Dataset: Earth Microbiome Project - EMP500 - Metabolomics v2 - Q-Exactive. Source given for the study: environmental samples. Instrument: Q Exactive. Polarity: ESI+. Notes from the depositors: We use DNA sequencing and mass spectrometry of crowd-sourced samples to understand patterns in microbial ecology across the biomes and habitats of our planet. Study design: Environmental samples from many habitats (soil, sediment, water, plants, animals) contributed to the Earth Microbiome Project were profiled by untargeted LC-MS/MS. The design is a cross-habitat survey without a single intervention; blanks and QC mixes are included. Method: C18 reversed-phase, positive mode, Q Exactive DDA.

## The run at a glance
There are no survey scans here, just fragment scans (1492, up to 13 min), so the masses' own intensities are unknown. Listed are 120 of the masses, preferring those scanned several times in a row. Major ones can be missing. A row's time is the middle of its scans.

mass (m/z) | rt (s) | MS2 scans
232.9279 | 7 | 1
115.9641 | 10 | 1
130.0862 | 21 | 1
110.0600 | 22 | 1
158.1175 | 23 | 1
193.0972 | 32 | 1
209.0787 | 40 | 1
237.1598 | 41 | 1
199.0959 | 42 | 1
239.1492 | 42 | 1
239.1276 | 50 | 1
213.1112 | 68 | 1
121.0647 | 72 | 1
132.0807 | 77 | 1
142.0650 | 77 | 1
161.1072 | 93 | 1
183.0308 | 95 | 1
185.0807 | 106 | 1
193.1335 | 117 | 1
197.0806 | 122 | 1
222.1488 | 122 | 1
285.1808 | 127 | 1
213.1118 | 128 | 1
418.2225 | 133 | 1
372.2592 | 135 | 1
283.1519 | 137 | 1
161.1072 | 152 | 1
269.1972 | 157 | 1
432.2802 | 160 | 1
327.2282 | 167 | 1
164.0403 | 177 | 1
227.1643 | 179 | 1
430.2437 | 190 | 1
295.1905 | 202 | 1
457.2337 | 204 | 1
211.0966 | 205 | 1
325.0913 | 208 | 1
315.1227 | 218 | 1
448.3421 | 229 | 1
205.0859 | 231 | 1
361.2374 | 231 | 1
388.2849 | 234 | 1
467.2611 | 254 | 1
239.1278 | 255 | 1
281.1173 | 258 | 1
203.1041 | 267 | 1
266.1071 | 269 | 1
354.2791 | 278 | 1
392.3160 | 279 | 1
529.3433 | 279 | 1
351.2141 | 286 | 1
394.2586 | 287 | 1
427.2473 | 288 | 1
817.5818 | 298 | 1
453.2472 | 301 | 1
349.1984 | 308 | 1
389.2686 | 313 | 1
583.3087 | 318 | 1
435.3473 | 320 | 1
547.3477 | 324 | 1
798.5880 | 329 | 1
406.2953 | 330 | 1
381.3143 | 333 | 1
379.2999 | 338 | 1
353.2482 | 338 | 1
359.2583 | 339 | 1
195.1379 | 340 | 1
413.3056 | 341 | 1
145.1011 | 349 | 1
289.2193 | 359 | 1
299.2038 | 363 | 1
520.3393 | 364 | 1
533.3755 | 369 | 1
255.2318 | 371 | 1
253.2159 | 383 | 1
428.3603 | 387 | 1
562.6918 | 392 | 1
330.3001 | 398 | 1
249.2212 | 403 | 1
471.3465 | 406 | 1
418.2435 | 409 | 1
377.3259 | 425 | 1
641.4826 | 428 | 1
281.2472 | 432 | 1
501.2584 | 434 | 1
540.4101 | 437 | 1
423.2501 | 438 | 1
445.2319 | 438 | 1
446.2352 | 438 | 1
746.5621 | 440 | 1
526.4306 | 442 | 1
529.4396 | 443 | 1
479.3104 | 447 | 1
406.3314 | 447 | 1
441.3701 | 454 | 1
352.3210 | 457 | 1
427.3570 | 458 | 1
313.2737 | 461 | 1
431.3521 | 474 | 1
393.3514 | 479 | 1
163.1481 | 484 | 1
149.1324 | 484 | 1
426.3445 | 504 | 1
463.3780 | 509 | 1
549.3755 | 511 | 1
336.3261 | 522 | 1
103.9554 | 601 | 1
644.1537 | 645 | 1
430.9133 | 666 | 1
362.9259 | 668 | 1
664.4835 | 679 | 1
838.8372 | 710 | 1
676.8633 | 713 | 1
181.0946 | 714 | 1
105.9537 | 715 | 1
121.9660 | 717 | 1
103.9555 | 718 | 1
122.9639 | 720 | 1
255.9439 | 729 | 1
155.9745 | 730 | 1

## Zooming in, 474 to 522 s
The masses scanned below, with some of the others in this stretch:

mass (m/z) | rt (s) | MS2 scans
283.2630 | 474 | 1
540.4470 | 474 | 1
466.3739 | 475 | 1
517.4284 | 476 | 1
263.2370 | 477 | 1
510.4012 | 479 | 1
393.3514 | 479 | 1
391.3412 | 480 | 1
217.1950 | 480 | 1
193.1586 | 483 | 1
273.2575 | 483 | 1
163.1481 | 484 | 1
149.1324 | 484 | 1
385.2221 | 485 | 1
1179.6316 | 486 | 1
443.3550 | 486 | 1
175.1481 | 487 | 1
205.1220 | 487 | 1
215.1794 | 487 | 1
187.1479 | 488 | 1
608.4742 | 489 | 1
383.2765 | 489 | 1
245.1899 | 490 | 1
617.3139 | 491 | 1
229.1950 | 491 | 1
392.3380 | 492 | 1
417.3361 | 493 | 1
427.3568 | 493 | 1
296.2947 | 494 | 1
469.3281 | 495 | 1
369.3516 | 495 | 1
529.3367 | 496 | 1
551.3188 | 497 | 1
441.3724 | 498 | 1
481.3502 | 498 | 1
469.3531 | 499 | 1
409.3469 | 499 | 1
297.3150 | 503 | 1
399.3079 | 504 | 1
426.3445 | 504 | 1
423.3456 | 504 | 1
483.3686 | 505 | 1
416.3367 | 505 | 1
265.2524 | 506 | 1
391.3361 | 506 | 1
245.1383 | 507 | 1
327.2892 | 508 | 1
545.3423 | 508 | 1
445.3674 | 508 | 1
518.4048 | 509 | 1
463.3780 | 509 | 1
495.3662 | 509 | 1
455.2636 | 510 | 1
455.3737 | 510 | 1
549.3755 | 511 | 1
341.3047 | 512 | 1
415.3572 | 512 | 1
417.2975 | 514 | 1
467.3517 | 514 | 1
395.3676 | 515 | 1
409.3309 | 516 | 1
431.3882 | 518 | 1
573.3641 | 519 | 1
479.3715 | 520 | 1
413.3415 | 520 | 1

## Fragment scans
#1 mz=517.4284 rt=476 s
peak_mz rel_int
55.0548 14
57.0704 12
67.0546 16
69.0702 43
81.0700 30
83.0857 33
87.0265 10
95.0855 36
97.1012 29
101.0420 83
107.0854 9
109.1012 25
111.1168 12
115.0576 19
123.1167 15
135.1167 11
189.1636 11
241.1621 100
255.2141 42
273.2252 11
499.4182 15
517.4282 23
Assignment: Likely formula C30H60O4S ([M+H]+, ion C30H61O4S+).
Assigned peaks:
55.0548 C4H7+
57.0704 C4H9+
67.0546 C5H7+
69.0702 C5H9+
81.0700 C6H9+
83.0857 C6H11+
87.0265 C4H7S+
95.0855 C7H11+
97.1012 C7H13+
101.0420 C5H9S+
107.0854 C8H11+
109.1012 C8H13+
111.1168 C8H15+
115.0576 C6H11S+
123.1167 C9H15+
135.1167 C10H15+
189.1636 C14H21+
241.1621 C14H25OS+
255.2141 C16H31S+
273.2252 C16H33OS+
499.4182 C30H59O3S+ loss of H2O
517.4282 C30H61O4S+ precursor

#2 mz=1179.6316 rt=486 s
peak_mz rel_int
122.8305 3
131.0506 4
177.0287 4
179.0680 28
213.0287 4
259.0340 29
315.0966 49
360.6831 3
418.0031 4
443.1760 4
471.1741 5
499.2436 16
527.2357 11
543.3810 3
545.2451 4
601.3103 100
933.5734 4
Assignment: Likely formula C28H51O10P ([2M+Na]+, ion C56H102NaO20P2+). This ion alone may not settle the call.
Assigned peaks:
179.0680 C8H12NaO3+
259.0340 C8H13NaO6P+
315.0966 C12H21NaO6P+

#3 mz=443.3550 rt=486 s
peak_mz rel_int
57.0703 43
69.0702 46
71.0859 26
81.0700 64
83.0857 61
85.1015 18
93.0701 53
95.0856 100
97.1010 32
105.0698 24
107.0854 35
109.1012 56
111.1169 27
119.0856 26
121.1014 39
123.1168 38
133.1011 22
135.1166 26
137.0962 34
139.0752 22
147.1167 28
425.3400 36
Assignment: Formula candidates: C26H51O3S+ 0.58. Under C26H51O3S+: peaks explained: 139.0752 C8H11O2+, 137.0962 C9H13O+, 135.1166 C10H15+, 123.1168 C9H15+, 119.0856 C9H11+, 111.1169 C8H15+, 109.1012 C8H13+, 107.0854 C8H11+, 105.0698 C8H9+, 97.1010 C7H13+, 95.0856 C7H11+, 93.0701 C7H9+, 85.1015 C6H13+, 83.0857 C6H11+, 81.0700 C6H9+, 71.0859 C5H11+, 69.0702 C5H9+, 57.0703 C4H9+. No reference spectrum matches.

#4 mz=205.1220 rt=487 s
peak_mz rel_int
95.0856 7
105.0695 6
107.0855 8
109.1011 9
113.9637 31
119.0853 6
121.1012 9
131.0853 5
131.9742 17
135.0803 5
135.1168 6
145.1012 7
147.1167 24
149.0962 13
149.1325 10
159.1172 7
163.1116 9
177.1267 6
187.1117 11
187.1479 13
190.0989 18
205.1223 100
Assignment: Likely formula C13H16O2 ([M+H]+, ion C13H17O2+). This scan alone may not settle the call.
Candidates for C13H16O2 [M+H]+, with the chance of each:
2,5,7,8-tetramethyl-2H-chromen-6-ol, Cc1c(C)c2c(c(C)c1O)C=CC(C)O2 39%
2,2,3,5,6-pentamethyl-1-benzofuran-4-one, CC1=C(C)C(=O)C2=C(C)C(C)(C)OC2=C1 3%
none of these 58%
Assigned peaks:
95.0856 C7H11+ loss of C6H6O2
105.0695 C8H9+ loss of C5H8O2
107.0855 C8H11+ loss of C5H6O2
109.1011 C8H13+ loss of C5H4O2
119.0853 C9H11+ loss of C4H6O2
131.0853 C10H11+ loss of C3H6O2
135.0803 C9H11O+ loss of C4H6O
135.1168 C10H15+ loss of C3H2O2
149.0962 C10H13O+ loss of C3H4O
149.1325 C11H17+ loss of C2O2
159.1172 C12H15+ loss of CH2O2
163.1116 C11H15O+ loss of C2H2O
177.1267 C12H17O+ loss of CO
187.1117 C13H15O+ loss of H2O
190.0989 C12H14O2+•
205.1223 C13H17O2+ precursor

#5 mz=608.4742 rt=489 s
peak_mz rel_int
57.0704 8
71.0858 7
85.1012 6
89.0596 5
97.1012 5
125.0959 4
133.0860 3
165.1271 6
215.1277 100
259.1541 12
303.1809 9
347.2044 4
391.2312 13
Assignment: Ion formula probably C32H66NO9+.
Assigned peaks:
57.0704 C4H9+
71.0858 C5H11+
85.1012 C6H13+
97.1012 C7H13+
125.0959 C8H13O+
165.1271 C11H17O+
215.1277 C11H19O4+
259.1541 C13H23O5+
303.1809 C15H27O6+

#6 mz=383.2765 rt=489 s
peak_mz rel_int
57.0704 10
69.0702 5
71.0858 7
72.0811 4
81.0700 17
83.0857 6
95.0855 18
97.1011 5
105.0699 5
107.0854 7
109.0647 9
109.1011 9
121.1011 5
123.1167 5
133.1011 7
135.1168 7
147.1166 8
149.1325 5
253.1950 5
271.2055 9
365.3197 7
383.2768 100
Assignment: Ion formula probably C20H40NaO5+. This ion alone may not settle the call.
Assigned peaks:
57.0704 C4H9+
69.0702 C5H9+
71.0858 C5H11+
81.0700 C6H9+
83.0857 C6H11+
95.0855 C7H11+
97.1011 C7H13+
105.0699 C8H9+
107.0854 C8H11+
109.0647 C7H9O+
109.1011 C8H13+
123.1167 C9H15+
135.1168 C10H15+
149.1325 C11H17+
383.2768 C20H40NaO5+ precursor

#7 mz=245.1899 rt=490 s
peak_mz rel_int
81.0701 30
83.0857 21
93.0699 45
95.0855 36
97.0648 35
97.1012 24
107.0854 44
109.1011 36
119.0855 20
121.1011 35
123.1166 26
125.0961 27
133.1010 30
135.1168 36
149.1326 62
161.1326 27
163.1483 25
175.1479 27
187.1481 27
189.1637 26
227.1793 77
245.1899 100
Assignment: The ion is C17H25O+.
Assigned peaks:
81.0701 C6H9+ loss of C11H16O
83.0857 C6H11+ loss of C11H14O
93.0699 C7H9+ loss of C10H16O
95.0855 C7H11+ loss of C10H14O
97.0648 C6H9O+ loss of C11H16
97.1012 C7H13+ loss of C10H12O
107.0854 C8H11+ loss of C9H14O
109.1011 C8H13+ loss of C9H12O
119.0855 C9H11+ loss of C8H14O
123.1166 C9H15+ loss of C8H10O
125.0961 C8H13O+ loss of C9H12
135.1168 C10H15+ loss of C7H10O
149.1326 C11H17+ loss of C6H8O
161.1326 C12H17+ loss of C5H8O
163.1483 C12H19+ loss of C5H6O
175.1479 C13H19+ loss of C4H6O
187.1481 C14H19+ loss of C3H6O
189.1637 C14H21+ loss of C3H4O
227.1793 C17H23+ loss of H2O
245.1899 C17H25O+ precursor

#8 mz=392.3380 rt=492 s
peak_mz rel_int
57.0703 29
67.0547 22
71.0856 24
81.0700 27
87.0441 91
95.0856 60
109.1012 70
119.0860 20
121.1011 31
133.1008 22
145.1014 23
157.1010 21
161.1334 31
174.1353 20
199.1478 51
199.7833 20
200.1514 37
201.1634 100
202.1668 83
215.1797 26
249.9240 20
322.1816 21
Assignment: By mass alone: 174.1353 C6H16N5O+, 157.1010 C12H13+, 119.0860 C9H11+, 109.1012 C8H13+, 95.0856 C7H11+, 87.0441 C4H7O2+, 81.0700 C6H9+, 71.0856 C5H11+, 67.0547 C5H7+, 57.0703 C4H9+. Formula: undetermined. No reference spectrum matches.

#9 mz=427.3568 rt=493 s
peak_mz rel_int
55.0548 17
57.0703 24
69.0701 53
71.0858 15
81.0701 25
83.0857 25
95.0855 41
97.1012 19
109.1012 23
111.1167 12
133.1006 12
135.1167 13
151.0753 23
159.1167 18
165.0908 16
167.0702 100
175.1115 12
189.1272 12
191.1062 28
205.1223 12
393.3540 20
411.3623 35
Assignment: The ion is C29H47O2+. This scan alone may not settle the call.
Assigned peaks:
55.0548 C4H7+
57.0703 C4H9+
69.0701 C5H9+
71.0858 C5H11+
81.0701 C6H9+
83.0857 C6H11+
95.0855 C7H11+
97.1012 C7H13+
109.1012 C8H13+
111.1167 C8H15+
135.1167 C10H15+
151.0753 C9H11O2+
159.1167 C12H15+
165.0908 C10H13O2+
175.1115 C12H15O+
189.1272 C13H17O+
191.1062 C12H15O2+
205.1223 C13H17O2+

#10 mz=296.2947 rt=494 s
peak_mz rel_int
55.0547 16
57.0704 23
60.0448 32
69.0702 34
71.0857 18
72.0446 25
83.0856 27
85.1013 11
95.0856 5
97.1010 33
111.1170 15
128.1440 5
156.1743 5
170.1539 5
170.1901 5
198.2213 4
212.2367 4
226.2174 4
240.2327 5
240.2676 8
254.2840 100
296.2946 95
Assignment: The ion is C19H38NO+.
Assigned peaks:
55.0547 C4H7+
57.0704 C4H9+
60.0448 C2H6NO+
69.0702 C5H9+
71.0857 C5H11+
72.0446 C3H6NO+
83.0856 C6H11+
85.1013 C6H13+
95.0856 C7H11+
97.1010 C7H13+ loss of C12H25NO
111.1170 C8H15+ loss of C11H23NO
128.1440 C8H18N+ loss of C11H20O
156.1743 C10H22N+ loss of C9H16O
170.1539 C10H20NO+ loss of C9H18
170.1901 C11H24N+ loss of C8H14O
198.2213 C13H28N+ loss of C6H10O
212.2367 C14H30N+ loss of C5H8O
226.2174 C14H28NO+ loss of C5H10
240.2327 C15H30NO+ loss of C4H8
240.2676 C16H34N+ loss of C3H4O
254.2840 C17H36N+ loss of C2H2O
296.2946 C19H38NO+ precursor

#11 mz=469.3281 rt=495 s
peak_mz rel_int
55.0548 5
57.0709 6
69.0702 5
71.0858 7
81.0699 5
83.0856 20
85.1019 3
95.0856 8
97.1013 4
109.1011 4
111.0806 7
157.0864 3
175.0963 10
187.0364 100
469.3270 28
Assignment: Ion formula probably C28H46NaO4+. This ion alone may not settle the call.
Assigned peaks:
55.0548 C4H7+
69.0702 C5H9+
71.0858 C5H11+
81.0699 C6H9+
83.0856 C6H11+
95.0856 C7H11+
97.1013 C7H13+
109.1011 C8H13+
111.0806 C7H11O+
175.0963 C8H15O4+
187.0364 C9H8NaO3+
469.3270 C28H46NaO4+ precursor

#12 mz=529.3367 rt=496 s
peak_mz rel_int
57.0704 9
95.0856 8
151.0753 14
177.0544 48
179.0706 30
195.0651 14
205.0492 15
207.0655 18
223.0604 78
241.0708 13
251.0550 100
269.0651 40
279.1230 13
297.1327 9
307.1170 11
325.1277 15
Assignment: Ion formula probably C28H49O9+. This ion alone may not settle the call.
Assigned peaks:
57.0704 C4H9+
95.0856 C7H11+
151.0753 C9H11O2+
177.0544 C10H9O3+
179.0706 C10H11O3+
195.0651 C10H11O4+
205.0492 C11H9O4+
207.0655 C11H11O4+
223.0604 C11H11O5+
241.0708 C11H13O6+
251.0550 C12H11O6+
269.0651 C12H13O7+
279.1230 C15H19O5+
297.1327 C15H21O6+

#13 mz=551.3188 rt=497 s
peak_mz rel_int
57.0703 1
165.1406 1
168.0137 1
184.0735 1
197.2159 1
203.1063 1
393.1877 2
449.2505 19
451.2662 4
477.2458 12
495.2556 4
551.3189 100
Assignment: Likely formula C28H48O9 ([M+Na]+, ion C28H48NaO9+). This ion alone may not settle the call.
Assigned peaks:
203.1063 C13H15O2+
393.1877 C19H30NaO7+ loss of C9H18O2
449.2505 C23H38NaO7+ loss of C5H10O2
451.2662 C23H40NaO7+ loss of C5H8O2
477.2458 C24H38NaO8+ loss of C4H10O
495.2556 C24H40NaO9+ loss of C4H8
551.3189 C28H48NaO9+ precursor

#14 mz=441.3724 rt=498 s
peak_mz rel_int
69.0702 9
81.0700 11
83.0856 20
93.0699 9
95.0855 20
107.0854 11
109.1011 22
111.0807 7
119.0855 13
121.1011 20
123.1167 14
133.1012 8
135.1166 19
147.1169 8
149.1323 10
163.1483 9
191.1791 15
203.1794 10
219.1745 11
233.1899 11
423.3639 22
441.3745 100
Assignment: The ion is C30H49O2+. Class: Prenol lipids.
Assigned peaks:
69.0702 C5H9+
81.0700 C6H9+
83.0856 C6H11+
93.0699 C7H9+
95.0855 C7H11+
107.0854 C8H11+
109.1011 C8H13+
111.0807 C7H11O+
119.0855 C9H11+
123.1167 C9H15+
135.1166 C10H15+
149.1323 C11H17+
163.1483 C12H19+
191.1791 C14H23+
203.1794 C15H23+
219.1745 C15H23O+
233.1899 C16H25O+
441.3745 C30H49O2+ precursor

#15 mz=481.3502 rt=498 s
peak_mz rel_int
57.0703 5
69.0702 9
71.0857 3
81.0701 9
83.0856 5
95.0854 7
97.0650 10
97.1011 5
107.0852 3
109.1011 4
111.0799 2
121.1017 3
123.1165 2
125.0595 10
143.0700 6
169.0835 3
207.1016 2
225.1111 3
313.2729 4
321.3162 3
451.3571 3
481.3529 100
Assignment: By mass alone: 143.0700 C7H11O3+, 125.0595 C7H9O2+, 123.1165 C9H15+, 111.0799 C7H11O+, 109.1011 C8H13+, 107.0852 C8H11+, 97.1011 C7H13+, 97.0650 C6H9O+, 95.0854 C7H11+, 83.0856 C6H11+, 81.0701 C6H9+, 71.0857 C5H11+, 69.0702 C5H9+, 57.0703 C4H9+. Formula: undetermined. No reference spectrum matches.

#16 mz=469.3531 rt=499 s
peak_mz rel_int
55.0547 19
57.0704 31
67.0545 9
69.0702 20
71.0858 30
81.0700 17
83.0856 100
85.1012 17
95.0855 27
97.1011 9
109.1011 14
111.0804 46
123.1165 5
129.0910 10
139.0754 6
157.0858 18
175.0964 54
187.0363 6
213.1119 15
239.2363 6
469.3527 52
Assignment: Ion formula probably C27H49O6+.
Assigned peaks:
55.0547 C4H7+
57.0704 C4H9+
67.0545 C5H7+
69.0702 C5H9+
71.0858 C5H11+
81.0700 C6H9+
83.0856 C6H11+
85.1012 C6H13+
95.0855 C7H11+
97.1011 C7H13+
109.1011 C8H13+
111.0804 C7H11O+
123.1165 C9H15+
129.0910 C7H13O2+
139.0754 C8H11O2+
157.0858 C8H13O3+
175.0964 C8H15O4+
213.1119 C11H17O4+
239.2363 C16H31O+
469.3527 C27H49O6+ precursor

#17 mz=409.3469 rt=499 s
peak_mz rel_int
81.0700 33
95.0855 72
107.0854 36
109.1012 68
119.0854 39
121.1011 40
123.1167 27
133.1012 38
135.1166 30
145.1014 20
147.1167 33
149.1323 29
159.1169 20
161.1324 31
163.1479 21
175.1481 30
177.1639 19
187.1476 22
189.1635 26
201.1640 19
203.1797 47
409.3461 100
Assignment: Level 3: related to the [M+H-H2O]+ ion of Beta-Boswellic acid, CC1CCC2(C)CCC3(C)C(=CCC4C5(C)CCC(O)C(C)(C(=O)O)C5CCC43C)C2C1C, with -CH2O (-30.0106 Da). Ion formula C29H45O+. Treat the relationship as a lead only.
Assigned peaks:
81.0700 C6H9+
95.0855 C7H11+
107.0854 C8H11+
109.1012 C8H13+
119.0854 C9H11+
123.1167 C9H15+
135.1166 C10H15+
149.1323 C11H17+
159.1169 C12H15+
161.1324 C12H17+
163.1479 C12H19+
175.1481 C13H19+
177.1639 C13H21+
187.1476 C14H19+
189.1635 C14H21+
201.1640 C15H21+
203.1797 C15H23+
409.3461 C29H45O+ precursor

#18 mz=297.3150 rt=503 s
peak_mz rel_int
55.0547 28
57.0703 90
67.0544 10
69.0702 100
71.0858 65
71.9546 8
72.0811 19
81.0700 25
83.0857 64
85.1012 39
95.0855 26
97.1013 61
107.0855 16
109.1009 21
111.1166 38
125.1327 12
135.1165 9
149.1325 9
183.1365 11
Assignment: The ion is C20H41O+.
Assigned peaks:
55.0547 C4H7+
57.0703 C4H9+
67.0544 C5H7+
69.0702 C5H9+
71.0858 C5H11+
81.0700 C6H9+
83.0857 C6H11+
85.1012 C6H13+
95.0855 C7H11+
97.1013 C7H13+
109.1009 C8H13+
111.1166 C8H15+ loss of C12H26O
125.1327 C9H17+ loss of C11H24O

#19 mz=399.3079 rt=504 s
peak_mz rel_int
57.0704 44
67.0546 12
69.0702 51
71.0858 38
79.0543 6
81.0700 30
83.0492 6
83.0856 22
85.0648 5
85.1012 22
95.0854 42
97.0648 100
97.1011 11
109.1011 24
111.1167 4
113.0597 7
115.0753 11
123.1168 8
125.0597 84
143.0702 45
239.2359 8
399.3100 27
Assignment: Ion formula probably C23H43O5+.
Assigned peaks:
57.0704 C4H9+
67.0546 C5H7+
69.0702 C5H9+
71.0858 C5H11+
79.0543 C6H7+
81.0700 C6H9+
83.0492 C5H7O+
83.0856 C6H11+
85.0648 C5H9O+
85.1012 C6H13+
95.0854 C7H11+
97.0648 C6H9O+
97.1011 C7H13+
109.1011 C8H13+
111.1167 C8H15+
113.0597 C6H9O2+
115.0753 C6H11O2+
123.1168 C9H15+
125.0597 C7H9O2+
143.0702 C7H11O3+
399.3100 C23H43O5+ precursor

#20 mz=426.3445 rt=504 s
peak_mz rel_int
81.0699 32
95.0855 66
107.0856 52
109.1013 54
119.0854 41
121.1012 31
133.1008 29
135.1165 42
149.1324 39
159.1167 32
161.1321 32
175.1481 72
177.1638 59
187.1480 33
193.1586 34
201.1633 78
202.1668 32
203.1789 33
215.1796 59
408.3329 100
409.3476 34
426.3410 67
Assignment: The ion is C29H45O2+. The selected precursor is its M+1 isotope peak.

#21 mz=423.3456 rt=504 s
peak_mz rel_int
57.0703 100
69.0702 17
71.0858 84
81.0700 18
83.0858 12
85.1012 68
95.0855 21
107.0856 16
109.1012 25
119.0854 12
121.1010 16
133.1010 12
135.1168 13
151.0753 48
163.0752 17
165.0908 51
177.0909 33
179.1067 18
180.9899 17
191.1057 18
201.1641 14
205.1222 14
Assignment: Likely formula C26H46O4 ([M+H]+, ion C26H47O4+).
Assigned peaks:
57.0703 C4H9+
69.0702 C5H9+
71.0858 C5H11+
81.0700 C6H9+
83.0858 C6H11+
85.1012 C6H13+
95.0855 C7H11+
107.0856 C8H11+
109.1012 C8H13+
119.0854 C9H11+
135.1168 C10H15+
151.0753 C9H11O2+
163.0752 C10H11O2+
165.0908 C10H13O2+
177.0909 C11H13O2+
179.1067 C11H15O2+
191.1057 C12H15O2+
201.1641 C15H21+
205.1222 C13H17O2+

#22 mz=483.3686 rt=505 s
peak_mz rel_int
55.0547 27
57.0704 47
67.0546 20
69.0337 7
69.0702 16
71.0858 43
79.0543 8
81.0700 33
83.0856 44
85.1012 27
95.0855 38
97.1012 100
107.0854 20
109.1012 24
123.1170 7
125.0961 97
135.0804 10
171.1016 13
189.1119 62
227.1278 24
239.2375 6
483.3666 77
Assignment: Formula candidates: C28H51O6+ 0.85. Top candidate: [M+H]+ of C28H50O6. Under C28H51O6+: fragments: 239.2375 C16H31O+, 227.1278 C12H19O4+, 189.1119 C9H17O4+, 171.1016 C9H15O3+, 135.0804 C9H11O+, 125.0961 C8H13O+, 123.1170 C9H15+, 109.1012 C8H13+, 107.0854 C8H11+, 97.1012 C7H13+, 95.0855 C7H11+, 85.1012 C6H13+, 83.0856 C6H11+, 81.0700 C6H9+, 79.0543 C6H7+, 71.0858 C5H11+, 69.0702 C5H9+, 69.0337 C4H5O+, 67.0546 C5H7+, 57.0704 C4H9+, 55.0547 C4H7+. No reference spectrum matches.

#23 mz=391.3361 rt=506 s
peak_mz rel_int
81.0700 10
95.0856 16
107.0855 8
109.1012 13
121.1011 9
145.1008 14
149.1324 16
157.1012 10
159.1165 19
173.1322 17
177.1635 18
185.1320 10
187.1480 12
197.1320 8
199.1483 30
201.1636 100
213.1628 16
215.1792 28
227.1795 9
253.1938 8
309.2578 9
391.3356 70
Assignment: Ion formula probably C29H43+. This ion alone may not settle the call.
Assigned peaks:
81.0700 C6H9+
95.0856 C7H11+
107.0855 C8H11+
109.1012 C8H13+
149.1324 C11H17+
157.1012 C12H13+
159.1165 C12H15+
173.1322 C13H17+
177.1635 C13H21+
185.1320 C14H17+
187.1480 C14H19+
197.1320 C15H17+ loss of C14H26
199.1483 C15H19+ loss of C14H24
201.1636 C15H21+ loss of C14H22
213.1628 C16H21+ loss of C13H22
215.1792 C16H23+ loss of C13H20
227.1795 C17H23+ loss of C12H20
309.2578 C23H33+ loss of C6H10
391.3356 C29H43+ precursor

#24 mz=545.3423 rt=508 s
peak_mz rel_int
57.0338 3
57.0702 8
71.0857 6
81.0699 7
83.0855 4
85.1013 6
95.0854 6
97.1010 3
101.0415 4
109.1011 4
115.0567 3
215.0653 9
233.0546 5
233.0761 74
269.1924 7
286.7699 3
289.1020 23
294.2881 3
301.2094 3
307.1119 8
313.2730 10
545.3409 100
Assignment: By mass alone: 109.1011 C8H13+, 95.0854 C7H11+, 85.1013 C6H13+, 83.0855 C6H11+, 81.0699 C6H9+, 71.0857 C5H11+, 57.0702 C4H9+. Formula: undetermined. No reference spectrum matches.

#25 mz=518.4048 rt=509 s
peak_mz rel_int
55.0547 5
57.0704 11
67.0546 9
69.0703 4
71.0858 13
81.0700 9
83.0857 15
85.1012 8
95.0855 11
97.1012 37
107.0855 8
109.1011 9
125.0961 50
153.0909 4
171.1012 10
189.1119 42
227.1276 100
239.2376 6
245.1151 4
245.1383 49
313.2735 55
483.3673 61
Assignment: Ion formula probably C28H56NO7+.
Assigned peaks:
55.0547 C4H7+
57.0704 C4H9+
67.0546 C5H7+
69.0703 C5H9+
71.0858 C5H11+
81.0700 C6H9+
83.0857 C6H11+
85.1012 C6H13+
95.0855 C7H11+
97.1012 C7H13+
107.0855 C8H11+
109.1011 C8H13+
125.0961 C8H13O+
153.0909 C9H13O2+
171.1012 C9H15O3+
189.1119 C9H17O4+
227.1276 C12H19O4+
239.2376 C16H31O+
245.1383 C12H21O5+
313.2735 C19H37O3+
483.3673 C28H51O6+ loss of H2O + NH3

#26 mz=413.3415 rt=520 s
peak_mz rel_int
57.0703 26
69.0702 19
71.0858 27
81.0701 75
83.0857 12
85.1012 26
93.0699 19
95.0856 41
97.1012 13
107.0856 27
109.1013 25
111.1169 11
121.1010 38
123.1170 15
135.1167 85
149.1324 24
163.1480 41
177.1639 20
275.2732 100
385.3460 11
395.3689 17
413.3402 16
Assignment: The ion is C28H45O2+.
Assigned peaks:
57.0703 C4H9+
69.0702 C5H9+
71.0858 C5H11+
81.0701 C6H9+
83.0857 C6H11+
85.1012 C6H13+
93.0699 C7H9+
95.0856 C7H11+
97.1012 C7H13+
107.0856 C8H11+
109.1013 C8H13+
111.1169 C8H15+
123.1170 C9H15+
135.1167 C10H15+
149.1324 C11H17+
163.1480 C12H19+
177.1639 C13H21+
275.2732 C20H35+ loss of C8H10O2
385.3460 C27H45O+ loss of CO
413.3402 C28H45O2+ precursor

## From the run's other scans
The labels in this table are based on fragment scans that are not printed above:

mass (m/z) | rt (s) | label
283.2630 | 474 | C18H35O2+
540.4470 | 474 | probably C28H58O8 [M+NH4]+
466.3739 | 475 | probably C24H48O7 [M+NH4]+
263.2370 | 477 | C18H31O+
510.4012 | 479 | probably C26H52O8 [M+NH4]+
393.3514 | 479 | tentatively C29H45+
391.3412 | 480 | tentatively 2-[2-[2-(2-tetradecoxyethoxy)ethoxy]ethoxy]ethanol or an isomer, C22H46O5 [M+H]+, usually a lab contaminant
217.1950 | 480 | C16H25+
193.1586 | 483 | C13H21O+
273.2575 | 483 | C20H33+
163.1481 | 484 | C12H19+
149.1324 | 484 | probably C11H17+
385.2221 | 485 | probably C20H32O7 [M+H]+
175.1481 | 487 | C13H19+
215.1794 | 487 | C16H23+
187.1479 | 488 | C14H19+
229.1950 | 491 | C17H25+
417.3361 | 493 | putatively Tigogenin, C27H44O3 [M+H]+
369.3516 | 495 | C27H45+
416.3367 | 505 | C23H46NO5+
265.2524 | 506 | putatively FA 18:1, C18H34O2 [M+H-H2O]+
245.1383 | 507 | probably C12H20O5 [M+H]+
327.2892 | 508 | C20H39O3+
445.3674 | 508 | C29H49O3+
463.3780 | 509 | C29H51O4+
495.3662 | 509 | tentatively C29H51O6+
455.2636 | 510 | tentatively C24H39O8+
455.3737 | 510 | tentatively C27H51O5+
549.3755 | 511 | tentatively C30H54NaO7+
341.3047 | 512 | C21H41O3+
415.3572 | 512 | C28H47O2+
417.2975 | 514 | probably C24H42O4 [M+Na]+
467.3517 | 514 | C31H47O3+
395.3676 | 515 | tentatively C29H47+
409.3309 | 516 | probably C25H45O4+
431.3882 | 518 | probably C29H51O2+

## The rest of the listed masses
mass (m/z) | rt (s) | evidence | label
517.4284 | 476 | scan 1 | probably C30H60O4S [M+H]+
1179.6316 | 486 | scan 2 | probably C28H51O10P [2M+Na]+
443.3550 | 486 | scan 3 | unknown
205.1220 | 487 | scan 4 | probably C13H16O2 [M+H]+
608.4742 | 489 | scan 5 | tentatively C32H66NO9+
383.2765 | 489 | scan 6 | tentatively C20H40NaO5+
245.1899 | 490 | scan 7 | C17H25O+
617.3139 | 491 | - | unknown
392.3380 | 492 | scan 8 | unknown
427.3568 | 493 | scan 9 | probably C29H47O2+
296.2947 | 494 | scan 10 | C19H38NO+
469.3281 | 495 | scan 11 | tentatively C28H46NaO4+
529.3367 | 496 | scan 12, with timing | probably [M+H]+ of the molecule that gives 551.3188 (C28H48O9)
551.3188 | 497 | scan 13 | probably C28H48O9 [M+Na]+
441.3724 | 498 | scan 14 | C30H49O2+
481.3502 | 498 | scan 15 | unknown
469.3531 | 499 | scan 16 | tentatively C27H49O6+
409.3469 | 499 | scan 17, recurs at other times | C29H45O+ (perhaps background, or a peak's tail)
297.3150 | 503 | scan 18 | C20H41O+
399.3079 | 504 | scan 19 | tentatively C23H43O5+
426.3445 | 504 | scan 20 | perhaps an isotope peak of C29H45O2+
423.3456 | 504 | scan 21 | probably C26H46O4 [M+H]+
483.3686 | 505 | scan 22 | unknown
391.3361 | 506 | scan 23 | tentatively C29H43+
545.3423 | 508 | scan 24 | unknown
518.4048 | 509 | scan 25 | tentatively C28H56NO7+
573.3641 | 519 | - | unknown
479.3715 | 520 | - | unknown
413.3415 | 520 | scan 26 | C28H45O2+

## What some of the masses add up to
- At 497 s, 2 masses probably come from one molecule, C28H48O9: 551.3188 [M+Na]+ and 529.3367 [M+H]+.